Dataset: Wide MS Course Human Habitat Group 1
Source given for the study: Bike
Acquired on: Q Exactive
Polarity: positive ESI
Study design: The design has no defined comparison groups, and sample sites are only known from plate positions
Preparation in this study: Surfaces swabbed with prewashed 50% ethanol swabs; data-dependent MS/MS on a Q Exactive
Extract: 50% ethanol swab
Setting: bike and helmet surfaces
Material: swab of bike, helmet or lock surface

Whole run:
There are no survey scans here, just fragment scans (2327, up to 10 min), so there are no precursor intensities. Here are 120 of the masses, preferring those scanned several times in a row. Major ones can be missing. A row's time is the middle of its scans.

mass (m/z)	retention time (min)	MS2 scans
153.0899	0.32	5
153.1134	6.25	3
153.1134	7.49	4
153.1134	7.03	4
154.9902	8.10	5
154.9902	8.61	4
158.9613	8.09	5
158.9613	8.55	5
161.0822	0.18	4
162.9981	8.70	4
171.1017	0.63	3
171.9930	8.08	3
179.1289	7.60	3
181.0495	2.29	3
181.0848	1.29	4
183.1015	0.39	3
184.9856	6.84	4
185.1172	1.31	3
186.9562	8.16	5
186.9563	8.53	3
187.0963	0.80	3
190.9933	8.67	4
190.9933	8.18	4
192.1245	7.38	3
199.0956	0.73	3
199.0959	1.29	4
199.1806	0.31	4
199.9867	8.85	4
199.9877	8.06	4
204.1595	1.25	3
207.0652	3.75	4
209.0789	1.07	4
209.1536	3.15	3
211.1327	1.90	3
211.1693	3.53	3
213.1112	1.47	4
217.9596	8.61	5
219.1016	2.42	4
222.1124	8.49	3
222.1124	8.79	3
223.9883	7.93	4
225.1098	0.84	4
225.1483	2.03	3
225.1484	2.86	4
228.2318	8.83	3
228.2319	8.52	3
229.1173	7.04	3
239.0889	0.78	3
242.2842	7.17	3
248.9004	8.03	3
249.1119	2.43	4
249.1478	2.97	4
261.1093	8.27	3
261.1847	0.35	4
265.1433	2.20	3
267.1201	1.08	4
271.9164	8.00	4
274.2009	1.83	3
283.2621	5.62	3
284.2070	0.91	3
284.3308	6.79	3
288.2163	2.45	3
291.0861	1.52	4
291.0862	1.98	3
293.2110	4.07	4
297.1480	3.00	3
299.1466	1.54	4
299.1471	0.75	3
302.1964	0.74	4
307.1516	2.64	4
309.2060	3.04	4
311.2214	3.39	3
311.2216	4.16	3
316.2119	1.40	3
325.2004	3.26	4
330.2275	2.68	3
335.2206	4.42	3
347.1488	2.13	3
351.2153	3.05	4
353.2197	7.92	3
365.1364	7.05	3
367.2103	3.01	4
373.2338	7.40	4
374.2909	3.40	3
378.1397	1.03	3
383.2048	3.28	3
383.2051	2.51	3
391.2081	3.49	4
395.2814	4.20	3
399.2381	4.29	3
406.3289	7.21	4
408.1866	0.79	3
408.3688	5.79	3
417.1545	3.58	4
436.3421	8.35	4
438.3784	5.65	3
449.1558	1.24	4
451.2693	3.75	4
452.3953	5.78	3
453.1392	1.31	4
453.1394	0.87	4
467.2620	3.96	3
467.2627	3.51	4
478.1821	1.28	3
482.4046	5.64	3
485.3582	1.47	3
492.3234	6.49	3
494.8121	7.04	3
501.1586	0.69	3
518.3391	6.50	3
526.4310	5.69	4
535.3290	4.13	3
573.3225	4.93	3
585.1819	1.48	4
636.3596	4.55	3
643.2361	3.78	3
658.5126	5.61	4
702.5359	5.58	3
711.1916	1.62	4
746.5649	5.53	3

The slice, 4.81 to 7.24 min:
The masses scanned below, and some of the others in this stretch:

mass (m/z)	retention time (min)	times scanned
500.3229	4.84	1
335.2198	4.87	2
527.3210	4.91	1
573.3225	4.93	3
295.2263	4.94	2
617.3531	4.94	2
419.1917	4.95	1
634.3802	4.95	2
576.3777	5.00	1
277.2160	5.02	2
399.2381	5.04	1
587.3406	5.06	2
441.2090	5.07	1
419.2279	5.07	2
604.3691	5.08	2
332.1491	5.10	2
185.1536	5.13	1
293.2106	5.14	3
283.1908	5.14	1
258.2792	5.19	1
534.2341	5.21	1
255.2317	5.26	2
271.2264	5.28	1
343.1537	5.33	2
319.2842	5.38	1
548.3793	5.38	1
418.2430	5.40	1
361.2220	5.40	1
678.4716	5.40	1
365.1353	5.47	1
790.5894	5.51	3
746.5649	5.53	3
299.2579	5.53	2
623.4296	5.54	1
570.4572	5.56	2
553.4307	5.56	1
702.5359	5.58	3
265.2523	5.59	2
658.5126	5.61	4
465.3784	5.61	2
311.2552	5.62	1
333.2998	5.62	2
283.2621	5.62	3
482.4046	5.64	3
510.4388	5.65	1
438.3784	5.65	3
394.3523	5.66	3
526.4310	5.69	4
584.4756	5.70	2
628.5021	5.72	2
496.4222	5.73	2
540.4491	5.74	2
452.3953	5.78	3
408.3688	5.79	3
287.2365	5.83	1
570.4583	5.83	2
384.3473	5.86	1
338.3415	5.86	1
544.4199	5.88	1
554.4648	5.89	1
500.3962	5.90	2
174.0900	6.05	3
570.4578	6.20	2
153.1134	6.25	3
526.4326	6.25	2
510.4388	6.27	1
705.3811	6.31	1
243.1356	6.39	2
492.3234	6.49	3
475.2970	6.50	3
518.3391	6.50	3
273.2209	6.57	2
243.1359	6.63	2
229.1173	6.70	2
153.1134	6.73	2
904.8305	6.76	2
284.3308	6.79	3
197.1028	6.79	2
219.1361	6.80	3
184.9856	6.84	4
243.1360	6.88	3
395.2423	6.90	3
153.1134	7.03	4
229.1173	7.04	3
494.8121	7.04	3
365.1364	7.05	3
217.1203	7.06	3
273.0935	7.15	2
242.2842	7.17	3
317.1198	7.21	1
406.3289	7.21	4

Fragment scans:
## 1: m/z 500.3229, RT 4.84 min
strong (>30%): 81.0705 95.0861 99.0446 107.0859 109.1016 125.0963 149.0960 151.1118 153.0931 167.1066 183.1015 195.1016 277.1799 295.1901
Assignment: Composition C26H46NO8+; not identified further.
Annotated peaks: 81.0705 C6H9+ | 95.0861 C7H11+ | 99.0446 C5H7O2+ | 107.0859 C8H11+ | 109.1016 C8H13+ | 149.0960 C10H13O+ | 151.1118 C10H15O+ | 167.1066 C10H15O2+ | 183.1015 C10H15O3+ | 195.1016 C11H15O3+ | 277.1799 C17H25O3+ | 295.1901 C17H27O4+

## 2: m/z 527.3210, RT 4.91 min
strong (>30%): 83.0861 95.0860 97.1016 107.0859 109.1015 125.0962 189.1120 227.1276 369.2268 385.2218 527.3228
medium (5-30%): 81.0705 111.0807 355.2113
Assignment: The ion is best explained as C28H47O9+.
Annotated peaks: 81.0705 C6H9+ | 83.0861 C6H11+ | 95.0860 C7H11+ | 97.1016 C7H13+ | 107.0859 C8H11+ | 109.1015 C8H13+ | 111.0807 C7H11O+ | 189.1120 C9H17O4+ | 227.1276 C12H19O4+ | 355.2113 C19H31O6+ (loss of C9H16O3) | 369.2268 C20H33O6+ (loss of C8H14O3) | 385.2218 C20H33O7+ (loss of C8H14O2) | 527.3228 C28H47O9+ precursor

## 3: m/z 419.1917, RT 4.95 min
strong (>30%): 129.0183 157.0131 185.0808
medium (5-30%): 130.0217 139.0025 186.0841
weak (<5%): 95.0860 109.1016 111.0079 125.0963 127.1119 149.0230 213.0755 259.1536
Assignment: Tentative formulas, best first: C19H31O10+, score 0.77. Top candidate: [M+H]+ of C19H30O10. Under C19H31O10+: fragment formulas: 259.1536 C13H23O5+, 185.0808 C9H13O4+, 157.0131 C6H5O5+, 129.0183 C5H5O4+, 127.1119 C8H15O+, 111.0079 C5H3O3+.

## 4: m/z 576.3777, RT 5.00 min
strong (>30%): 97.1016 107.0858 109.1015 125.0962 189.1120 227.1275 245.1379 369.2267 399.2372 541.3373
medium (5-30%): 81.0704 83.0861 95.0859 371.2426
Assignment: Composition C29H54NO10+; not identified further.
Annotated peaks: 81.0704 C6H9+ | 83.0861 C6H11+ | 95.0859 C7H11+ | 97.1016 C7H13+ | 107.0858 C8H11+ | 109.1015 C8H13+ | 189.1120 C9H17O4+ | 227.1275 C12H19O4+ | 245.1379 C12H21O5+ | 369.2267 C20H33O6+ | 371.2426 C20H35O6+ | 399.2372 C21H35O7+ (loss of C8H19NO3) | 541.3373 C29H49O9+ (loss of H2O + NH3)

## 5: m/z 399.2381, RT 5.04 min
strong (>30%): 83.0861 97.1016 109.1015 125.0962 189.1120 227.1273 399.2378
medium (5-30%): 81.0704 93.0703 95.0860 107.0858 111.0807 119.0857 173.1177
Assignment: Composition C21H35O7+; not identified further. May be an in-source fragment.
Annotated peaks: 81.0704 C6H9+ | 83.0861 C6H11+ | 93.0703 C7H9+ | 95.0860 C7H11+ | 97.1016 C7H13+ | 107.0858 C8H11+ | 109.1015 C8H13+ | 111.0807 C7H11O+ | 119.0857 C9H11+ | 173.1177 C9H17O3+ | 189.1120 C9H17O4+ | 227.1273 C12H19O4+ (loss of C9H16O3) | 399.2378 C21H35O7+ precursor

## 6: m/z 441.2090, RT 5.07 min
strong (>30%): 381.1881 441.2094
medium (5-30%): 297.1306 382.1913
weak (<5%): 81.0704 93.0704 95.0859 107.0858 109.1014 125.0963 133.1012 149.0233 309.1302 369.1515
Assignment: Likely formula C20H34O9 ([M+Na]+, ion C20H34NaO9+).
Annotated peaks: 81.0704 C6H9+ | 93.0704 C7H9+ | 95.0859 C7H11+ | 107.0858 C8H11+ | 109.1014 C8H13+ | 133.1012 C10H13+ | 149.0233 C8H5O3+ | 297.1306 C13H22NaO6+ (loss of C7H12O3) | 309.1302 C14H22NaO6+ (loss of C6H12O3) | 369.1515 C16H26NaO8+ (loss of C4H8O) | 381.1881 C18H30NaO7+ (loss of C2H4O2) | 441.2094 C20H34NaO9+ precursor

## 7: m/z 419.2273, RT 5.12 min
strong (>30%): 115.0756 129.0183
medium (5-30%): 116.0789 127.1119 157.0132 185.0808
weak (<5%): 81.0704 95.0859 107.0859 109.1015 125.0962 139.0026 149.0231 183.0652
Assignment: Comes out with scan 6, and together they fit one molecule, C20H34O9, as [M+Na]+ there and [M+H]+ here. That would make the ion C20H35O9+.
Annotated peaks: 95.0859 C7H11+ | 109.1015 C8H13+ | 115.0756 C6H11O2+ | 127.1119 C8H15O+ | 129.0183 C5H5O4+ | 149.0231 C8H5O3+ | 157.0132 C6H5O5+ | 183.0652 C9H11O4+ | 185.0808 C9H13O4+
Structure candidates for C20H34O9 [M+H]+, most likely first: CCCCOC(=O)COC(=O)CC(O)(CC(=O)OCCCC)C(=O)OCCCC, p=10% | CCCCOC(=O)COC(=O)C(O)(CC(=O)OCCCC)CC(=O)OCCCC, p=6% | not listed, p=84%

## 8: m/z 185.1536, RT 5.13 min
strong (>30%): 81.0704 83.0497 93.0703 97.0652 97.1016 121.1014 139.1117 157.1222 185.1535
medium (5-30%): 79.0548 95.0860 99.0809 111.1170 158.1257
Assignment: Composition C11H21O2+; not identified further.
Annotated peaks: 79.0548 C6H7+ | 81.0704 C6H9+ (loss of C5H12O2) | 83.0497 C5H7O+ (loss of C6H14O) | 93.0703 C7H9+ | 95.0860 C7H11+ (loss of C4H10O2) | 97.0652 C6H9O+ (loss of C5H12O) | 97.1016 C7H13+ (loss of C4H8O2) | 99.0809 C6H11O+ (loss of C5H10O) | 111.1170 C8H15+ (loss of C3H6O2) | 139.1117 C9H15O+ (loss of C2H6O) | 157.1222 C9H17O2+ (loss of C2H4) | 185.1535 C11H21O2+ precursor

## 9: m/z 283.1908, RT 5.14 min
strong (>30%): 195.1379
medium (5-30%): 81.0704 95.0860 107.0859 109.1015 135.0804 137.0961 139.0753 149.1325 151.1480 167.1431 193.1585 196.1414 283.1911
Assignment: Likely formula C16H26O4 ([M+H]+, ion C16H27O4+).
Annotated peaks: 81.0704 C6H9+ | 95.0860 C7H11+ (loss of C9H16O4) | 107.0859 C8H11+ (loss of C8H16O4) | 109.1015 C8H13+ (loss of C8H14O4) | 137.0961 C9H13O+ (loss of C7H14O3) | 139.0753 C8H11O2+ (loss of C8H16O2) | 149.1325 C11H17+ (loss of C5H10O4) | 151.1480 C11H19+ (loss of C5H8O4) | 167.1431 C11H19O+ (loss of C5H8O3) | 193.1585 C13H21O+ (loss of C3H6O3) | 195.1379 C12H19O2+ (loss of C4H8O2) | 283.1911 C16H27O4+ precursor

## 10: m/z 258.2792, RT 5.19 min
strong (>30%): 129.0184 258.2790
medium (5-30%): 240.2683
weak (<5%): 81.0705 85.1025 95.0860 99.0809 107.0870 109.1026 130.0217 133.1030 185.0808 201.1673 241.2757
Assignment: Ion formula probably C16H36NO+.

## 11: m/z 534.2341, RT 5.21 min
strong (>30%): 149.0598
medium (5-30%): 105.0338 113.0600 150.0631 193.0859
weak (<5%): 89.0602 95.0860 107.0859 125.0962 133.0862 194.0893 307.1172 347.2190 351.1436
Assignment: Likely formula C27H32O10 ([M+NH4]+, ion C27H36NO10+). Likely class: Benzene and substituted derivatives.
Annotated peaks: 89.0602 C4H9O2+ | 105.0338 C7H5O+ | 113.0600 C6H9O2+ | 149.0598 C9H9O2+ | 193.0859 C11H13O3+
Structure candidates for C27H32O10 [M+NH4]+, most likely first: O=C(CCCC(=O)OCCOCCOC(=O)c1ccccc1)OCCOCCOC(=O)c1ccccc1 (in silico), p=17% | CC(CC(=O)OCCOCCOC(=O)c1ccccc1)C(=O)OCCOCCOC(=O)c1ccccc1 (in silico), p=3% | not listed, p=80%

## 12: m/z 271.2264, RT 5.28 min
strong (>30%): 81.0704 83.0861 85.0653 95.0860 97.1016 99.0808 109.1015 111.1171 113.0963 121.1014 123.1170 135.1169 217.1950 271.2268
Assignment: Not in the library, but it fragments like 12-Hydroxy lauric acid (O=C(O)CCCCCCCCCCCO) offset by +54.0470 = +C4H6. (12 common, 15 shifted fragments) That gives C16H30O3 ([M+H]+). The scaffold is a hypothesis.
Annotated peaks: 81.0704 C6H9+ (loss of C10H22O3) | 83.0861 C6H11+ (loss of C10H20O3) | 85.0653 C5H9O+ (loss of C11H22O2) | 95.0860 C7H11+ (loss of C9H20O3) | 97.1016 C7H13+ (loss of C9H18O3) | 99.0808 C6H11O+ (loss of C10H20O2) | 109.1015 C8H13+ (loss of C8H18O3) | 111.1171 C8H15+ (loss of C8H16O3) | 113.0963 C7H13O+ (loss of C9H18O2) | 123.1170 C9H15+ (loss of C7H16O3) | 135.1169 C10H15+ | 217.1950 C16H25+ (loss of 3 H2O) | 271.2268 C16H31O3+ precursor

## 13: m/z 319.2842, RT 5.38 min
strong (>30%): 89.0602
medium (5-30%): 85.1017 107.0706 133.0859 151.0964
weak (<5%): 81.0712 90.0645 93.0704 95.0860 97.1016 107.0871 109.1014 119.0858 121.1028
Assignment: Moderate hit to Triethylene Glycol Monododecyl Ether, C(COCCO)OCCOCCCCCCCCCCCC; C18H38O4 as [M+H]+. The formula is firmer than the structure. The spectrum does not place double bonds or branches.
Annotated peaks: 85.1017 C6H13+ | 97.1016 C7H13+ | 107.0706 C4H11O3+ | 151.0964 C6H15O4+ (loss of C12H24)

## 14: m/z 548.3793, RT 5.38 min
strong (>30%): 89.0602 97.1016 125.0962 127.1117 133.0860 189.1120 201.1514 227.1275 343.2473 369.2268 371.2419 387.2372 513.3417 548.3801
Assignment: Composition C28H54NO9+; not identified further.
Annotated peaks: 89.0602 C4H9O2+ | 97.1016 C7H13+ | 127.1117 C8H15O+ | 133.0860 C6H13O3+ | 189.1120 C9H17O4+ | 201.1514 C14H19N+• | 227.1275 C12H19O4+ | 343.2473 C19H35O5+ | 371.2419 C20H35O6+ (loss of C8H19NO3) | 387.2372 C20H35O7+ (loss of C8H19NO2) | 513.3417 C28H49O8+ (loss of H2O + NH3) | 548.3801 C28H54NO9+ precursor

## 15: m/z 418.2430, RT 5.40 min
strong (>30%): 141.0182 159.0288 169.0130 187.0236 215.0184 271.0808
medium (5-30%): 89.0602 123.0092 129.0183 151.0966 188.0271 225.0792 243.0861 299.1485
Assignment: Likely formula C20H32O8 ([M+NH4]+, ion C20H36NO8+). Likely class: Carboxylic acids and derivatives.
Annotated peaks: 89.0602 C4H9O2+ | 129.0183 C5H5O4+ | 141.0182 C6H5O4+ | 151.0966 C6H15O4+ | 159.0288 C6H7O5+ | 169.0130 C7H5O5+ | 187.0236 C7H7O6+ | 215.0184 C8H7O7+ | 243.0861 C11H15O6+ (loss of C9H21NO2) | 299.1485 C15H23O6+ (loss of C5H13NO2)

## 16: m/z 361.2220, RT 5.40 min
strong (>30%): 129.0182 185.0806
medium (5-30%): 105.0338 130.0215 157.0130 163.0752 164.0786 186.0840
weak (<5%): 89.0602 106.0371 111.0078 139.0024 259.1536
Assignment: Tributyl citrate, CCCCOC(=O)CC(O)(CC(=O)OCCCC)C(=O)OCCCC or a close isomer (C18H32O7, [M+H]+).
Annotated peaks: 105.0338 C7H5O+ | 129.0182 C5H5O4+ | 157.0130 C6H5O5+ | 163.0752 C10H11O2+ | 185.0806 C9H13O4+ (loss of C9H20O3)
Structure candidates for C18H32O7 [M+H]+, most likely first: Tributyl citrate, CCCCOC(=O)CC(O)(CC(=O)OCCCC)C(=O)OCCCC, p=39% | dibutyl 2-(1-butylperoxyethenyl)-2-hydroxybutanedioate, C=C(OOCCCC)C(O)(CC(=O)OCCCC)C(=O)OCCCC, p=10% | tris(2-methylpropyl) 2-hydroxypropane-1,2,3-tricarboxylate, CC(C)COC(=O)CC(O)(CC(=O)OCC(C)C)C(=O)OCC(C)C, p=7% | not listed, p=44%

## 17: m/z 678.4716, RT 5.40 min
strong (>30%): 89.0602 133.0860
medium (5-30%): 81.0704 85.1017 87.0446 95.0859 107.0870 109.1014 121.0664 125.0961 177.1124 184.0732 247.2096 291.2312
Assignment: Low-mass fragments fit 133.0860 C6H13O3+, 109.1014 C8H13+, 95.0859 C7H11+, 89.0602 C4H9O2+, 87.0446 C4H7O2+, 85.1017 C6H13+, 81.0704 C6H9+. Commonly read as 133.0860 (polyethylene glycol unit), 89.0602 (polyethylene glycol unit), though other structures fit.

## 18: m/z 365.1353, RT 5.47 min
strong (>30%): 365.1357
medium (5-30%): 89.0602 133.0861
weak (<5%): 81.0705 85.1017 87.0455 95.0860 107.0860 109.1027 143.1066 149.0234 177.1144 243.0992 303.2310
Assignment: Likely formula C20H22O5 ([M+Na]+, ion C20H22NaO5+).
Annotated peaks: 81.0705 C6H9+ | 85.1017 C6H13+ | 95.0860 C7H11+ | 107.0860 C8H11+ | 143.1066 C8H15O2+ | 149.0234 C8H5O3+ | 243.0992 C13H16NaO3+ (loss of C7H6O2) | 365.1357 C20H22NaO5+ precursor

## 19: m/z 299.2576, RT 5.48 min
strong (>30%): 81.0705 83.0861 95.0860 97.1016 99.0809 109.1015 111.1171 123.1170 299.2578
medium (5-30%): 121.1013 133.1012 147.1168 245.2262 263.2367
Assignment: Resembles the [M+H]+ spectrum of FA 18:2 (m/z 281.2475); the precursor differs by +H2O. (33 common, 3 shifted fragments) Ion formula C18H35O3+. Reads as water added: a hydrated form, or a less dehydrated ion of the same compound. The link is tentative.
Annotated peaks: 81.0705 C6H9+ | 83.0861 C6H11+ | 95.0860 C7H11+ | 97.1016 C7H13+ | 99.0809 C6H11O+ | 109.1015 C8H13+ (loss of C10H22O3) | 111.1171 C8H15+ (loss of C10H20O3) | 123.1170 C9H15+ (loss of C9H20O3) | 133.1012 C10H13+ | 147.1168 C11H15+ | 245.2262 C18H29+ (loss of 3 H2O) | 263.2367 C18H31O+ (loss of 2 H2O) | 299.2578 C18H35O3+ precursor

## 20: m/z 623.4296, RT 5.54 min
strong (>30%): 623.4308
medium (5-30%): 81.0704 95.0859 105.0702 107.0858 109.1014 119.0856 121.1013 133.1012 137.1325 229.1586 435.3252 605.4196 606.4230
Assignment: Composition C39H59O6+; not identified further.
Annotated peaks: 81.0704 C6H9+ | 95.0859 C7H11+ | 105.0702 C8H9+ | 107.0858 C8H11+ | 109.1014 C8H13+ | 119.0856 C9H11+ | 133.1012 C10H13+ | 137.1325 C10H17+ | 229.1586 C16H21O+ | 435.3252 C30H43O2+ (loss of C9H16O4) | 605.4196 C39H57O5+ (loss of H2O) | 623.4308 C39H59O6+ precursor

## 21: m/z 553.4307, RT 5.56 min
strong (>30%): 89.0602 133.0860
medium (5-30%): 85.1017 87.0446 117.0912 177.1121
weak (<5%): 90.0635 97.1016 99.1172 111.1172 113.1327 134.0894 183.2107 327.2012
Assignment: Likely formula C29H60O9 ([M+H]+, ion C29H61O9+). Likely class: Organooxygen compounds.
Annotated peaks: 85.1017 C6H13+ | 87.0446 C4H7O2+ | 89.0602 C4H9O2+ | 99.1172 C7H15+ | 117.0912 C6H13O2+ | 133.0860 C6H13O3+ | 177.1121 C8H17O4+
Structure candidates for C29H60O9 [M+H]+, most likely first: CCCCCCCCCCCCCOCCOCCOCCOCCOCCOCCOCCOCCO, p=36% | CC(C)CCCCCCCCCCOCCOCCOCCOCCOCCOCCOCCOCCO, p=5% | not listed, p=59%

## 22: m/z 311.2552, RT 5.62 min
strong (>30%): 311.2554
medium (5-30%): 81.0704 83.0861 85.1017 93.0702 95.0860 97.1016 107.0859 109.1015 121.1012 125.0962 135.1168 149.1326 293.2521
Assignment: Likely formula C17H36O3 ([M+Na]+, ion C17H36NaO3+). This ion alone may not settle the call.
Annotated peaks: 81.0704 C6H9+ | 83.0861 C6H11+ | 85.1017 C6H13+ | 93.0702 C7H9+ | 95.0860 C7H11+ | 97.1016 C7H13+ | 107.0859 C8H11+ | 109.1015 C8H13+ | 135.1168 C10H15+ | 149.1326 C11H17+ | 311.2554 C17H36NaO3+ precursor

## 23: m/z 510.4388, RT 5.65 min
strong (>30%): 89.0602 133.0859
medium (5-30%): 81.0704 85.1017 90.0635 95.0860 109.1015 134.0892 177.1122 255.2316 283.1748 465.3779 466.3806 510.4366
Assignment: Likely formula C27H56O7 ([M+NH4]+, ion C27H60NO7+).
Annotated peaks: 81.0704 C6H9+ | 85.1017 C6H13+ | 95.0860 C7H11+ | 109.1015 C8H13+ | 255.2316 C16H31O2+ | 283.1748 C12H27O7+ | 465.3779 C25H53O7+ (loss of C2H7N) | 510.4366 C27H60NO7+ precursor
Structure candidates for C27H56O7 [M+NH4]+, most likely first: CCCCCCCCCCCCCCCOCCOCCOCCOCCOCCOCCO, p=46% | not listed, p=54%

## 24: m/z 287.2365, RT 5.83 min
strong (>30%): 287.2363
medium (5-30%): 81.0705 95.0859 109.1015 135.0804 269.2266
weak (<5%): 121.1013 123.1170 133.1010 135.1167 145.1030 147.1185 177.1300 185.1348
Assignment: Composition C20H31O+; not identified further.

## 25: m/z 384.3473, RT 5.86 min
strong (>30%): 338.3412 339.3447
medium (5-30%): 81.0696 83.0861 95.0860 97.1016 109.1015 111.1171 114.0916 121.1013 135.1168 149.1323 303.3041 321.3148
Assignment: Likely formula C23H45NO3 ([M+H]+, ion C23H46NO3+).
Annotated peaks: 81.0696 C6H9+ | 83.0861 C6H11+ | 95.0860 C7H11+ | 97.1016 C7H13+ | 109.1015 C8H13+ | 111.1171 C8H15+ | 114.0916 C6H12NO+ | 135.1168 C10H15+ | 149.1323 C11H17+ | 303.3041 C22H39+ | 321.3148 C22H41O+ (loss of CH5NO2) | 338.3412 C22H44NO+ (loss of CH2O2)
Structure candidates for C23H45NO3 [M+H]+, most likely first: 23-amino-23-oxotricosanoic acid, NC(=O)CCCCCCCCCCCCCCCCCCCCCC(=O)O, p=7% | 2-amino-8-oxotricosanoic acid, CCCCCCCCCCCCCCCC(=O)CCCCCC(N)C(=O)O, p=5% | not listed, p=88%

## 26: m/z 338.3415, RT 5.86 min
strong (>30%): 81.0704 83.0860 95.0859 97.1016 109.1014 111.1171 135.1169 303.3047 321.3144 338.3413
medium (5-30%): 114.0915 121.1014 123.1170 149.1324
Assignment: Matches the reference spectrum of FA 22:1 amide: C22H43NO, ion [M+H]+. Double-bond position and branching are not determined.
Annotated peaks: 81.0704 C6H9+ | 83.0860 C6H11+ | 95.0859 C7H11+ | 97.1016 C7H13+ | 109.1014 C8H13+ | 111.1171 C8H15+ | 114.0915 C6H12NO+ | 123.1170 C9H15+ | 135.1169 C10H15+ | 149.1324 C11H17+ | 303.3047 C22H39+ (loss of H2O + NH3) | 321.3144 C22H41O+ (loss of NH3) | 338.3413 C22H44NO+ precursor

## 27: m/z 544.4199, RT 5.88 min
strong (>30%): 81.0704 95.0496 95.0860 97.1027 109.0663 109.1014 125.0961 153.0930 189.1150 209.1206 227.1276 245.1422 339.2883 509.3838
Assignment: Composition C30H58NO7+; not identified further.
Annotated peaks: 81.0704 C6H9+ | 95.0496 C6H7O+ | 95.0860 C7H11+ | 109.1014 C8H13+ | 189.1150 C12H15NO+• | 209.1206 C15H15N+• | 227.1276 C12H19O4+ | 245.1422 C15H19NO2+• | 339.2883 C21H39O3+ | 509.3838 C30H53O6+ (loss of H2O + NH3)

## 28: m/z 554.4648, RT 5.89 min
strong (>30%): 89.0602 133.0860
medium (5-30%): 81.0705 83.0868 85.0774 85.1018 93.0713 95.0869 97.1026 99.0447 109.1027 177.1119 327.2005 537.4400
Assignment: Likely formula C29H60O8 ([M+NH4]+, ion C29H64NO8+). Likely class: Organooxygen compounds.
Annotated peaks: 81.0705 C6H9+ | 85.1018 C6H13+ | 99.0447 C5H7O2+ | 327.2005 C14H31O8+
Structure candidates for C29H60O8 [M+NH4]+, most likely first: CCCCCCCCCCCCCCCOCCOCCOCCOCCOCCOCCOCCO, p=48% | not listed, p=52%

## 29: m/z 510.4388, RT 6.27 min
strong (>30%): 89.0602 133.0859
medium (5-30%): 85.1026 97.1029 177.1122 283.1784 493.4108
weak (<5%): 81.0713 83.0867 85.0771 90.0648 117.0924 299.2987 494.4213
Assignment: Low-mass fragments fit 133.0859 C6H13O3+, 89.0602 C4H9O2+. Commonly read as 133.0859 (polyethylene glycol unit), 89.0602 (polyethylene glycol unit), though other structures fit.

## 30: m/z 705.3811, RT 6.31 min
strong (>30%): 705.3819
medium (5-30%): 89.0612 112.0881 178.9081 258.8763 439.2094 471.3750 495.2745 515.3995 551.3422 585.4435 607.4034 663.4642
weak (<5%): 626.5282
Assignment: Ion formula probably C36H58NaO12+.

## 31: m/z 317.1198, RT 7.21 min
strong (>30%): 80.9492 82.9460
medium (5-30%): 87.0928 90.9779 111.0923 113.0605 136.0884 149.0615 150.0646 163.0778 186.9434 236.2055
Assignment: Low-mass fragments fit 113.0605 C6H9O2+, 111.0923 C6H11N2+.

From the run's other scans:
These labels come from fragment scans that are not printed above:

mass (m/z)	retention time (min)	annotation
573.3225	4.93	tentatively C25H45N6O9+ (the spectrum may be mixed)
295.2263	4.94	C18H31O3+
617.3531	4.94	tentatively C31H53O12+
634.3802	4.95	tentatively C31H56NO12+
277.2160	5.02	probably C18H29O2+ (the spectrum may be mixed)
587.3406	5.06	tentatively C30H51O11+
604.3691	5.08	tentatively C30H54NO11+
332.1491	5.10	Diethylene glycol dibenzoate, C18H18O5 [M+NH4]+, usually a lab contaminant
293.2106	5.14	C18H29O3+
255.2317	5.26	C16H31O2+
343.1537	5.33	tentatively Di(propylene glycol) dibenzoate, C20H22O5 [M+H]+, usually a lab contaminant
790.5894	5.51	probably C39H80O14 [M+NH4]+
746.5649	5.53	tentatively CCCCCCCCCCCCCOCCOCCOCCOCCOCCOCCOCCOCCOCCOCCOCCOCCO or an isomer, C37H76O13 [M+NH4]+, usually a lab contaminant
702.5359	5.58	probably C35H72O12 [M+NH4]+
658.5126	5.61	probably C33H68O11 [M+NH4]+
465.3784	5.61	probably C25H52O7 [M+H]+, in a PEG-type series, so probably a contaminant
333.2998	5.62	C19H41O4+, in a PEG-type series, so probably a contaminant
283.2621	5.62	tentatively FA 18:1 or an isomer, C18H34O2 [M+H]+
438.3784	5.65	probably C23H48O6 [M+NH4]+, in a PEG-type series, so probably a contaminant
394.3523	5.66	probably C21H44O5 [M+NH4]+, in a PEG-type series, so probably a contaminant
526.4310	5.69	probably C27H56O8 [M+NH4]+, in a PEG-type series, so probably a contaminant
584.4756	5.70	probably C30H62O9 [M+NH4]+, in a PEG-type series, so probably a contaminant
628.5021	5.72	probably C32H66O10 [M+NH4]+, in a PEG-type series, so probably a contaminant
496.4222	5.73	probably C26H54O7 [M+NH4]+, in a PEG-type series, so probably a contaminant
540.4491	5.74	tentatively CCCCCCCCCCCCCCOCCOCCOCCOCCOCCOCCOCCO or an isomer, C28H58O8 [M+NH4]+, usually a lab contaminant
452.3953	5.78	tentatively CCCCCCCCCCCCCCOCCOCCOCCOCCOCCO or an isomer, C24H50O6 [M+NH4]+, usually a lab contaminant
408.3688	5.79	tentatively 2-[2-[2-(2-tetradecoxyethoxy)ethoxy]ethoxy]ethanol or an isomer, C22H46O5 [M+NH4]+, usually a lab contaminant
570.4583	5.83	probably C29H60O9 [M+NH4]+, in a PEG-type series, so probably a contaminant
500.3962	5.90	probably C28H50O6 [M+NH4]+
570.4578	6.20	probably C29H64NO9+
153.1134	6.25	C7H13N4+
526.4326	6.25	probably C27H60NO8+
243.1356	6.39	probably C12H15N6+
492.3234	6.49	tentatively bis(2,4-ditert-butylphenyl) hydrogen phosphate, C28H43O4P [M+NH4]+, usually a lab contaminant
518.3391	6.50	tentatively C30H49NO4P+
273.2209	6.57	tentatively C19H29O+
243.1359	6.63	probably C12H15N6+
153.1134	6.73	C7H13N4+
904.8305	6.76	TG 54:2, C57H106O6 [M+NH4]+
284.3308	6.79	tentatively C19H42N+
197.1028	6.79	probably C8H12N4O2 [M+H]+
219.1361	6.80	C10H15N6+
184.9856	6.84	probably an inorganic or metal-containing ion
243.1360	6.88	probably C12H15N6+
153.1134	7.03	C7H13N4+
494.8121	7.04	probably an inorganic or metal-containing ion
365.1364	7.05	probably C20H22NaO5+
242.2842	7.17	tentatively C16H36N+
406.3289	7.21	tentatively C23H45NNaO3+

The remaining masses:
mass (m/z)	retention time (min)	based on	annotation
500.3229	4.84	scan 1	C26H46NO8+
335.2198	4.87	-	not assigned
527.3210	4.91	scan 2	C28H47O9+
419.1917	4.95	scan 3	not assigned
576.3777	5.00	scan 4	C29H54NO10+
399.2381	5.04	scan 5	C21H35O7+
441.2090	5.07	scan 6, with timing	probably [M+Na]+ of the molecule that gives 419.2279 (C20H34O9)
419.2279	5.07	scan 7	probably C20H34O9 [M+H]+
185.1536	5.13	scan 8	C11H21O2+
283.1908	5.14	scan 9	probably C16H26O4 [M+H]+
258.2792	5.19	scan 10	tentatively C16H36NO+
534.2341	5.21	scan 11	probably C27H32O10 [M+NH4]+
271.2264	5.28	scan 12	probably C16H30O3 [M+H]+
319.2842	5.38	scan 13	tentatively Triethylene Glycol Monododecyl Ether or an isomer, C18H38O4 [M+H]+, usually a lab contaminant
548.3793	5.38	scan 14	C28H54NO9+
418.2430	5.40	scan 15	probably C20H32O8 [M+NH4]+
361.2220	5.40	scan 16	Tributyl citrate or an isomer, C18H32O7 [M+H]+, usually a lab contaminant
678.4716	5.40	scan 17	not assigned
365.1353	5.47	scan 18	probably C20H22O5 [M+Na]+
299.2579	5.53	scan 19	C18H35O3+
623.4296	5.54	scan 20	C39H59O6+
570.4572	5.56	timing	probably [M+NH4]+ of the molecule that gives 553.4307 (C29H60O9), in a PEG-type series, so probably a contaminant
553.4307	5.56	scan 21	probably C29H60O9 [M+H]+, in a PEG-type series, so probably a contaminant
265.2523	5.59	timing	probably [M+H-H2O]+ of the molecule that gives 283.2621 (tentatively FA 18:1 or an isomer)
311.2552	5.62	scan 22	probably C17H36O3 [M+Na]+
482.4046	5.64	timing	probably [M+NH4]+ of the molecule that gives 465.3784 (C25H52O7), in a PEG-type series, so probably a contaminant
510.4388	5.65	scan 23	probably C27H56O7 [M+NH4]+
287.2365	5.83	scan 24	probably C20H31O+
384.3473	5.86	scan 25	probably C23H45NO3 [M+H]+
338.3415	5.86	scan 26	putatively FA 22:1 amide, C22H43NO [M+H]+, usually a lab contaminant
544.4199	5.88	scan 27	C30H58NO7+
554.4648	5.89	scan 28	probably C29H60O8 [M+NH4]+
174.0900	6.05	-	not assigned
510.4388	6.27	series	likely a PEG-type polymer or detergent, one of a series with steps of C2H4O
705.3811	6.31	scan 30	tentatively C36H58NaO12+
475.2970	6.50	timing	probably [M+H]+ of the molecule that gives 492.3234 (C28H43O4P), usually a lab contaminant
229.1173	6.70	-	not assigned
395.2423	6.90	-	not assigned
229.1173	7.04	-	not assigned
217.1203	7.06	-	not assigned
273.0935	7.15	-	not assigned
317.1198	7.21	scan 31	not assigned

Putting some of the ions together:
- At 5.07 min, 2 masses probably come from one molecule, C20H34O9: 419.2279 [M+H]+ and 441.2090 [M+Na]+.
- At 5.56 min, 2 masses probably come from one molecule, C29H60O9, in a PEG-type series, so probably a contaminant: 553.4307 [M+H]+ and 570.4572 [M+NH4]+.
- At 5.61 min, 2 masses probably come from one molecule, C25H52O7, in a PEG-type series, so probably a contaminant: 465.3784 [M+H]+ and 482.4046 [M+NH4]+.
- At 5.62 min, 2 masses probably come from one molecule, tentatively FA 18:1 or an isomer (C18H34O2): 283.2621 [M+H]+ and 265.2523 [M+H-H2O]+.
- At 6.49 min, 2 masses probably come from one molecule, tentatively bis(2,4-ditert-butylphenyl) hydrogen phosphate (C28H43O4P), usually a lab contaminant: 492.3234 [M+NH4]+ and 475.2970 [M+H]+.